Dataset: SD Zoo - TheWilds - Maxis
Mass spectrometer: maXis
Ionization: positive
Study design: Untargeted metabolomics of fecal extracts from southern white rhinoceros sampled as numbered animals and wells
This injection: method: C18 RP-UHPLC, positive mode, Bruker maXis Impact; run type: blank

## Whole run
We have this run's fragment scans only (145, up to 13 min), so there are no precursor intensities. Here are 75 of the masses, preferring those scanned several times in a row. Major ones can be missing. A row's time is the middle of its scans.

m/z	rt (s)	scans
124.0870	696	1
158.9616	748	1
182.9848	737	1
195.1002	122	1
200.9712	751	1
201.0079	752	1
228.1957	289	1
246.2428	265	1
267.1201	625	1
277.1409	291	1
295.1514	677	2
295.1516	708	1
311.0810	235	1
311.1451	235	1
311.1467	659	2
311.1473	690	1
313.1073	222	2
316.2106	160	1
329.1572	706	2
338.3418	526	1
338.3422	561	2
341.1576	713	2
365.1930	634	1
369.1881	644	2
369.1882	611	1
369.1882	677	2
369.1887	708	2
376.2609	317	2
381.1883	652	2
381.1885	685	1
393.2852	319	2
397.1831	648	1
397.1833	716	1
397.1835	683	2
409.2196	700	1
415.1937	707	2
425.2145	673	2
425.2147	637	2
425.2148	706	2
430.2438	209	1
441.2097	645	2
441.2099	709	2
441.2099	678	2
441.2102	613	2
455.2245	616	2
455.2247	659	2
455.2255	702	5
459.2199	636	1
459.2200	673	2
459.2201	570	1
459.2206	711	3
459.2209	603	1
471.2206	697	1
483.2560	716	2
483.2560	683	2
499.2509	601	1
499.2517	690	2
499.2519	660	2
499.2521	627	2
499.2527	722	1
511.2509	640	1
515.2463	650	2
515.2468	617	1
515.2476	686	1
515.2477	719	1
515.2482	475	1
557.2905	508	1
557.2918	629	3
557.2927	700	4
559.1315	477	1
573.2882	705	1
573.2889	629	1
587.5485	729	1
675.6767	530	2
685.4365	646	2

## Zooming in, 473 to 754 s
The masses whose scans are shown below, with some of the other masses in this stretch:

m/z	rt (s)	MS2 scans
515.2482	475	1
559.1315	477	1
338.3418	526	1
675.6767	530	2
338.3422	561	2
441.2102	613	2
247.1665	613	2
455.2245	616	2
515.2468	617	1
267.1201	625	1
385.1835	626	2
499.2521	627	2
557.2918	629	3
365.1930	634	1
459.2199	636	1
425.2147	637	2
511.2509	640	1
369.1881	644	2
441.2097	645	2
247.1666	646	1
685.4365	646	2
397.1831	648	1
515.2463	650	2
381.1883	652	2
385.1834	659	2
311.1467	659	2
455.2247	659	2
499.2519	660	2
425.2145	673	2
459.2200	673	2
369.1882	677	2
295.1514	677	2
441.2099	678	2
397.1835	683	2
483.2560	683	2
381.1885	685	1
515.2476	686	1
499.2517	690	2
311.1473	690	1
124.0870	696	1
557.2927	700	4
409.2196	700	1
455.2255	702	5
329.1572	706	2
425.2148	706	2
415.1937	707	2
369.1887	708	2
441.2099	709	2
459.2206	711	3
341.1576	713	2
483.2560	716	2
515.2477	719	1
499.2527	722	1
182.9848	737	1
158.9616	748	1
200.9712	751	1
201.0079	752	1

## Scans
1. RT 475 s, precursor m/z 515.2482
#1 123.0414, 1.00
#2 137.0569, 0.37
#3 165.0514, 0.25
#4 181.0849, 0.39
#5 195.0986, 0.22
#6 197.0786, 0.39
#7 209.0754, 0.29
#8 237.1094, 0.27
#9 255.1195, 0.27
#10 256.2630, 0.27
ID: Tentative composition C21H35N6O9+. The call may need more than this one scan. Confidence 0.54.

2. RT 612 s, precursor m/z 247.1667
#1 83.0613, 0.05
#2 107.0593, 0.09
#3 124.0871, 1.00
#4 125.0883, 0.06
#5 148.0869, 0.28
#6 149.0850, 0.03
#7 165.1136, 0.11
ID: Tentative composition C12H19N6+. Confidence 0.74.
Fragment ions:
83.0613 C4H7N2+ loss of C8H12N4
124.0871 C6H10N3+ loss of C6H9N3
148.0869 C8H10N3+ loss of C4H9N3
165.1136 C8H13N4+ loss of C4H6N2

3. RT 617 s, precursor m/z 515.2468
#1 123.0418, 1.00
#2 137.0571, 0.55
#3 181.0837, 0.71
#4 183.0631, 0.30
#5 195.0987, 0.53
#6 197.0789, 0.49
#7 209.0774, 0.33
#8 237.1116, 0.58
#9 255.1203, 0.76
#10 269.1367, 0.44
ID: Tentative composition C21H35N6O9+. The call may need more than this one scan. Confidence 0.62.

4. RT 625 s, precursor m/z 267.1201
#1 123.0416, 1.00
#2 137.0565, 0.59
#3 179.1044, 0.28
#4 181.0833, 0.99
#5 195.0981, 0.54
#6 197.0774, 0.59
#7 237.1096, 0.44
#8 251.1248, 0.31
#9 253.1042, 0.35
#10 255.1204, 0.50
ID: Tentative composition C12H20NaO5+. The call may need more than this one scan. Confidence 0.75.
Fragment ions:
253.1042 C11H18NaO5+ loss of CH2

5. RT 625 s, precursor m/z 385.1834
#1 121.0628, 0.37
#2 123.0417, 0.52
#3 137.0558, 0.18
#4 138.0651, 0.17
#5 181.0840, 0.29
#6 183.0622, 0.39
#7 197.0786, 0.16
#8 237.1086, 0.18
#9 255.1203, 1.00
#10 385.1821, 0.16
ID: Tentative composition C17H30NaO8+. Confidence 0.60.

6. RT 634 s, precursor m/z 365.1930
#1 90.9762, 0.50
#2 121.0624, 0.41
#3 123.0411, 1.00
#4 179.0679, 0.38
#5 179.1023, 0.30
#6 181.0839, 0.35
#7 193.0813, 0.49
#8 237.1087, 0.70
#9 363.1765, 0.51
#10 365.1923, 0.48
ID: Tentative composition C20H29O6+. The call may need more than this one scan. Much of the strong signal is not assigned to this ion.

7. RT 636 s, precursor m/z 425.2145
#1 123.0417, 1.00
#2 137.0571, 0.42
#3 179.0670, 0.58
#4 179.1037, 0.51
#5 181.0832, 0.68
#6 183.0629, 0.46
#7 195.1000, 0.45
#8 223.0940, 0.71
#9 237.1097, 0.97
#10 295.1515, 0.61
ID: Tentative composition C20H34NaO8+. A better scan would help confirm this. Confidence 0.65.

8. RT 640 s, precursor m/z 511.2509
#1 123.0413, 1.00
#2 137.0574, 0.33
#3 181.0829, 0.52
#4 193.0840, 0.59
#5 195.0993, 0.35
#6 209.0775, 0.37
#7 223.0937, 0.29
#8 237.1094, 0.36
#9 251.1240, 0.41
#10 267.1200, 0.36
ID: Tentative composition C22H35N6O8+. The call may need more than this one scan. Confidence 0.74.
Structure candidates for C22H34N6O8 [M+H]+, most likely first:
CC(NC(=O)C1CCCN1C(=O)CNC(=O)C1CC(O)CN1C(=O)C1CCCN1C(=O)CN)C(=O)O 0.45
something else 0.55

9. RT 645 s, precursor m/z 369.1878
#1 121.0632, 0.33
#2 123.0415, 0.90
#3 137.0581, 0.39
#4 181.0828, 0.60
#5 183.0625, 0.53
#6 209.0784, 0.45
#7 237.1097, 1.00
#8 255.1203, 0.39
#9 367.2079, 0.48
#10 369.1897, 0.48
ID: Tentative composition C17H30NaO7+. Another ion of the same compound would help confirm this. Confidence 0.73.

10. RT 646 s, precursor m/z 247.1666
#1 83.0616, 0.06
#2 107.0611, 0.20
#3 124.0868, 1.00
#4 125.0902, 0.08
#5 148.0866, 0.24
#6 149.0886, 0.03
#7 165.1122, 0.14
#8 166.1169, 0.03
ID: Tentative composition C12H19N6+. Confidence 0.74.
Fragment ions:
83.0616 C4H7N2+ loss of C8H12N4
107.0611 C6H7N2+ loss of C6H12N4
124.0868 C6H10N3+ loss of C6H9N3
148.0866 C8H10N3+ loss of C4H9N3

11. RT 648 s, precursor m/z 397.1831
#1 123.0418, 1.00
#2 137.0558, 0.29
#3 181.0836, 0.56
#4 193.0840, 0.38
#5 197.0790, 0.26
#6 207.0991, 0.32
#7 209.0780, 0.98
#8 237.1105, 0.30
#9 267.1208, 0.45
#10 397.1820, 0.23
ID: No annotation.

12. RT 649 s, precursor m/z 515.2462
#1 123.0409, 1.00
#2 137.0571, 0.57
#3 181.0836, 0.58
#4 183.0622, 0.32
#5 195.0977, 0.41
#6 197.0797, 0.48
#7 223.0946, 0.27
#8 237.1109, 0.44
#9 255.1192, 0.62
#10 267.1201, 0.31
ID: Tentative composition C21H35N6O9+. The call may need more than this one scan. Confidence 0.60.

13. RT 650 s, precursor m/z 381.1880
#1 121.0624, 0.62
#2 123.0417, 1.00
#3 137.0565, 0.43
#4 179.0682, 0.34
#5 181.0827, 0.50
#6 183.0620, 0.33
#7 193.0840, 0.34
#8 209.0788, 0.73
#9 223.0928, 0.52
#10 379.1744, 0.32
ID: Ion C18H30NaO7+, likely [M+Na]+ of C18H30O7; structure open. A better scan would help confirm this. Confidence 0.79.

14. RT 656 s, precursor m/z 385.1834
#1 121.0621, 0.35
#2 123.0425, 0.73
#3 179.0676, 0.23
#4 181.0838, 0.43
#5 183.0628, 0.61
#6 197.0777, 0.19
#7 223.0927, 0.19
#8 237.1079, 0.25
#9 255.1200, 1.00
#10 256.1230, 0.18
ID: Tentative composition C17H30NaO8+. Confidence 0.60.

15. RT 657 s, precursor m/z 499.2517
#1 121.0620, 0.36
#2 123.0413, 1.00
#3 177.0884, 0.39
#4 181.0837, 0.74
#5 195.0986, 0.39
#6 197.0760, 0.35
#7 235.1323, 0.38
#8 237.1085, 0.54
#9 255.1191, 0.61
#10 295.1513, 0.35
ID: Tentative composition C23H40NaO10+. A better scan would help confirm this. Confidence 0.72.

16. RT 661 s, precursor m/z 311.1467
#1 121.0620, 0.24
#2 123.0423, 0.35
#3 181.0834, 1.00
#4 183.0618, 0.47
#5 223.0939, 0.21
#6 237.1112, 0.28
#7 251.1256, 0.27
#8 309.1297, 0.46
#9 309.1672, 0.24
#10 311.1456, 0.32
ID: Tentative composition C14H24NaO6+. The call may need more than this one scan. Confidence 0.66.
Fragment ions:
251.1256 C12H20NaO4+ loss of C2H4O2
311.1456 precursor

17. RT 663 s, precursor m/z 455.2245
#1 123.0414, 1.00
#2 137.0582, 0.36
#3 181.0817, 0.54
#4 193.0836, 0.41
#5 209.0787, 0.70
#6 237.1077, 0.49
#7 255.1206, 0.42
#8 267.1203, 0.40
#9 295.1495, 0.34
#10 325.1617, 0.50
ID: Ion C21H36NaO9+, likely [M+Na]+ of C21H36O9; structure open. A better scan would help confirm this. Confidence 0.75.
Fragment ions:
325.1617 C15H26NaO6+ loss of C6H10O3

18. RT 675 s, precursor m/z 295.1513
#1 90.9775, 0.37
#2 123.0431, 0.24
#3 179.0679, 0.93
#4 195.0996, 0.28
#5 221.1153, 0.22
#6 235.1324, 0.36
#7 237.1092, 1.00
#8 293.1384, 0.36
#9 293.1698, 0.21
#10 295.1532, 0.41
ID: Tentative composition C14H24NaO5+. Confidence 0.80.
Structure candidates for C14H24O5 [M+Na]+, most likely first:
1,2-bis[(4S)-2,2-dimethyl-1,3-dioxolan-4-yl]but-3-en-2-ol, C=CC(O)(CC1COC(C)(C)O1)C1COC(C)(C)O1 0.16
something else 0.84
Fragment ions:
221.1153 C11H18NaO3+ loss of C3H6O2

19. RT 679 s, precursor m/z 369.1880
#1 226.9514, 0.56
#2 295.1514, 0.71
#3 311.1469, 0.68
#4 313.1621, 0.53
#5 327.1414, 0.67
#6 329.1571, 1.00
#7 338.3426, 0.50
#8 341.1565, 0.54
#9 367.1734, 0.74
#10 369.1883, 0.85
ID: Tentative composition C14H29N2O9+. The call may need more than this one scan. Confidence 0.61.
Structure candidates for C14H28N2O9 [M+H]+, most likely first:
NC(=O)NC(=O)OCCOCCOCCOCCOCCOCCO (in silico) 0.11
something else 0.89
Fragment ions:
311.1469 C11H23N2O8+ loss of C3H6O
313.1621 C11H25N2O8+ loss of C3H4O
327.1414 C11H23N2O9+ loss of C3H6
329.1571 C11H25N2O9+ loss of C3H4
341.1565 C12H25N2O9+ loss of C2H4
369.1883 precursor

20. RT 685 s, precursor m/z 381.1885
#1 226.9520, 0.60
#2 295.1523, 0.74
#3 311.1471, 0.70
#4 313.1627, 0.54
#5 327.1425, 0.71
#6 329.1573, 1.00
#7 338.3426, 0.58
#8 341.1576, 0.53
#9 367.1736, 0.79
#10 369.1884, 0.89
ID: Ion C18H30NaO7+, likely [M+Na]+ of C18H30O7; structure open. A better scan would help confirm this. Confidence 0.87.
Fragment ions:
311.1471 C14H24NaO6+ loss of C4H6O
313.1627 C14H26NaO6+ loss of C4H4O
329.1573 C14H26NaO7+ loss of C4H4
341.1576 C15H26NaO7+ loss of C3H4
367.1736 C17H28NaO7+ loss of CH2

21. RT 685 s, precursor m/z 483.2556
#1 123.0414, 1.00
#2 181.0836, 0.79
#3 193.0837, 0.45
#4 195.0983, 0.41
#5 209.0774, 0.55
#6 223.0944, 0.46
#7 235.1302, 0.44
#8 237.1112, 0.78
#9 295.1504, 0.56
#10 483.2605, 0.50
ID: Tentative formulas, best first: C23H40NaO9+ 0.10.

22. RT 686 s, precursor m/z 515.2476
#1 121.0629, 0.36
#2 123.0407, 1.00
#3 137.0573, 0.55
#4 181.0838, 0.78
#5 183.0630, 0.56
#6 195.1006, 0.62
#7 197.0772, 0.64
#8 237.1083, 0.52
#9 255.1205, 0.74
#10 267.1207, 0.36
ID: Tentative composition C23H40NaO11+. A better scan would help confirm this. Confidence 0.75.

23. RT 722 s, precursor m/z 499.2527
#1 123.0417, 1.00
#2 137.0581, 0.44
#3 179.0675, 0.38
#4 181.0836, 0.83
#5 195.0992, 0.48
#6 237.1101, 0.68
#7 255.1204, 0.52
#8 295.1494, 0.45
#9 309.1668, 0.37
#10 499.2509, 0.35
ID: Tentative composition C23H40NaO10+. A better scan would help confirm this. Confidence 0.66.
Fragment ions:
309.1668 C15H26NaO5+ loss of C8H14O5
499.2509 precursor

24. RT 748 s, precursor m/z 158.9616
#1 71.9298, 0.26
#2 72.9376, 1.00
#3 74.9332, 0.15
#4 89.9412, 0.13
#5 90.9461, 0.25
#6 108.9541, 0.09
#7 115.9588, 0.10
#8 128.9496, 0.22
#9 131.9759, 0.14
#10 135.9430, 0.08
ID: Likely salt cluster ion. Confidence 0.80.

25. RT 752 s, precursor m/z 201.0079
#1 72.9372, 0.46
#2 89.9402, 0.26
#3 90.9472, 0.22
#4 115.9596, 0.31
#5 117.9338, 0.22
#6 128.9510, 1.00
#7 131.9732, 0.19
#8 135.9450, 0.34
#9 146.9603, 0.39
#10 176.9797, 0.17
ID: Likely inorganic or metal-containing ion. Confidence 0.80.

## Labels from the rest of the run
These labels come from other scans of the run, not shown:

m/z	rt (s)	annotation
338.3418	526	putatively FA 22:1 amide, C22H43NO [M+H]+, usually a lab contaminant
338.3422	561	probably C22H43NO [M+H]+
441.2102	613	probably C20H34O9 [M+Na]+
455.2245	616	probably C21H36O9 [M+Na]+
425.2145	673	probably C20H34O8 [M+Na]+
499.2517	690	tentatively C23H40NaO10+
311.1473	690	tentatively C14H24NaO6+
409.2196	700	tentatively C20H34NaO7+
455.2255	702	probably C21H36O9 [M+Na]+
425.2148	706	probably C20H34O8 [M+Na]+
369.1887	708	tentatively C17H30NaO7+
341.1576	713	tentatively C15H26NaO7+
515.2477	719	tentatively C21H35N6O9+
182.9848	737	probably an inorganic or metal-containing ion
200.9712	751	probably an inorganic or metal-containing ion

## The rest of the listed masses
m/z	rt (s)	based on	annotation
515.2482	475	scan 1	tentatively C21H35N6O9+
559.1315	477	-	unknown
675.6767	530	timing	probably [2M+H]+ of the molecule that gives 338.3418 (putatively FA 22:1 amide), usually a lab contaminant
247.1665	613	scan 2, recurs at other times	tentatively C12H19N6+ (perhaps background, or a peak's tail)
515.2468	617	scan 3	tentatively C21H35N6O9+
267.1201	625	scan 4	tentatively C12H20NaO5+
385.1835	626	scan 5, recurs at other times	tentatively C17H30NaO8+ (perhaps background, or a peak's tail)
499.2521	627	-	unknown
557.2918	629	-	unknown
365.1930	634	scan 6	tentatively C20H29O6+ (the spectrum may be mixed)
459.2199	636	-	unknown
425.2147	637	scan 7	tentatively C20H34NaO8+
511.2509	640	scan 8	tentatively C22H35N6O8+
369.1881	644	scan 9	tentatively C17H30NaO7+
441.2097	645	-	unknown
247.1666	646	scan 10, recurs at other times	tentatively C12H19N6+ (perhaps background, or a peak's tail)
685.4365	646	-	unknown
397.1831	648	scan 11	unknown
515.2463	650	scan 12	tentatively C21H35N6O9+
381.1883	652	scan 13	probably C18H30O7 [M+Na]+
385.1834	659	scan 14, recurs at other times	tentatively C17H30NaO8+ (perhaps background, or a peak's tail)
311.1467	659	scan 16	tentatively C14H24NaO6+
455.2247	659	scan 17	probably C21H36O9 [M+Na]+
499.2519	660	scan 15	tentatively C23H40NaO10+
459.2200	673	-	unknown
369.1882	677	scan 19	tentatively C14H29N2O9+
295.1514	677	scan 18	tentatively C14H24NaO5+
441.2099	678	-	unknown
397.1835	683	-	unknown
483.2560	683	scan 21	unknown
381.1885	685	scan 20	probably C18H30O7 [M+Na]+
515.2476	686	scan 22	tentatively C23H40NaO11+
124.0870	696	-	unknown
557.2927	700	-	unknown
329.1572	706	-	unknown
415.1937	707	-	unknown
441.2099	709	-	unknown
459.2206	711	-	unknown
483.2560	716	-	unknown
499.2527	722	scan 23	tentatively C23H40NaO10+
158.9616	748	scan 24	probably a salt cluster ion
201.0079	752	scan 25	probably an inorganic or metal-containing ion

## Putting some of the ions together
- At 526 s, 2 masses probably come from one molecule, putatively FA 22:1 amide (C22H43NO), usually a lab contaminant: 338.3418 [M+H]+ and 675.6767 [2M+H]+.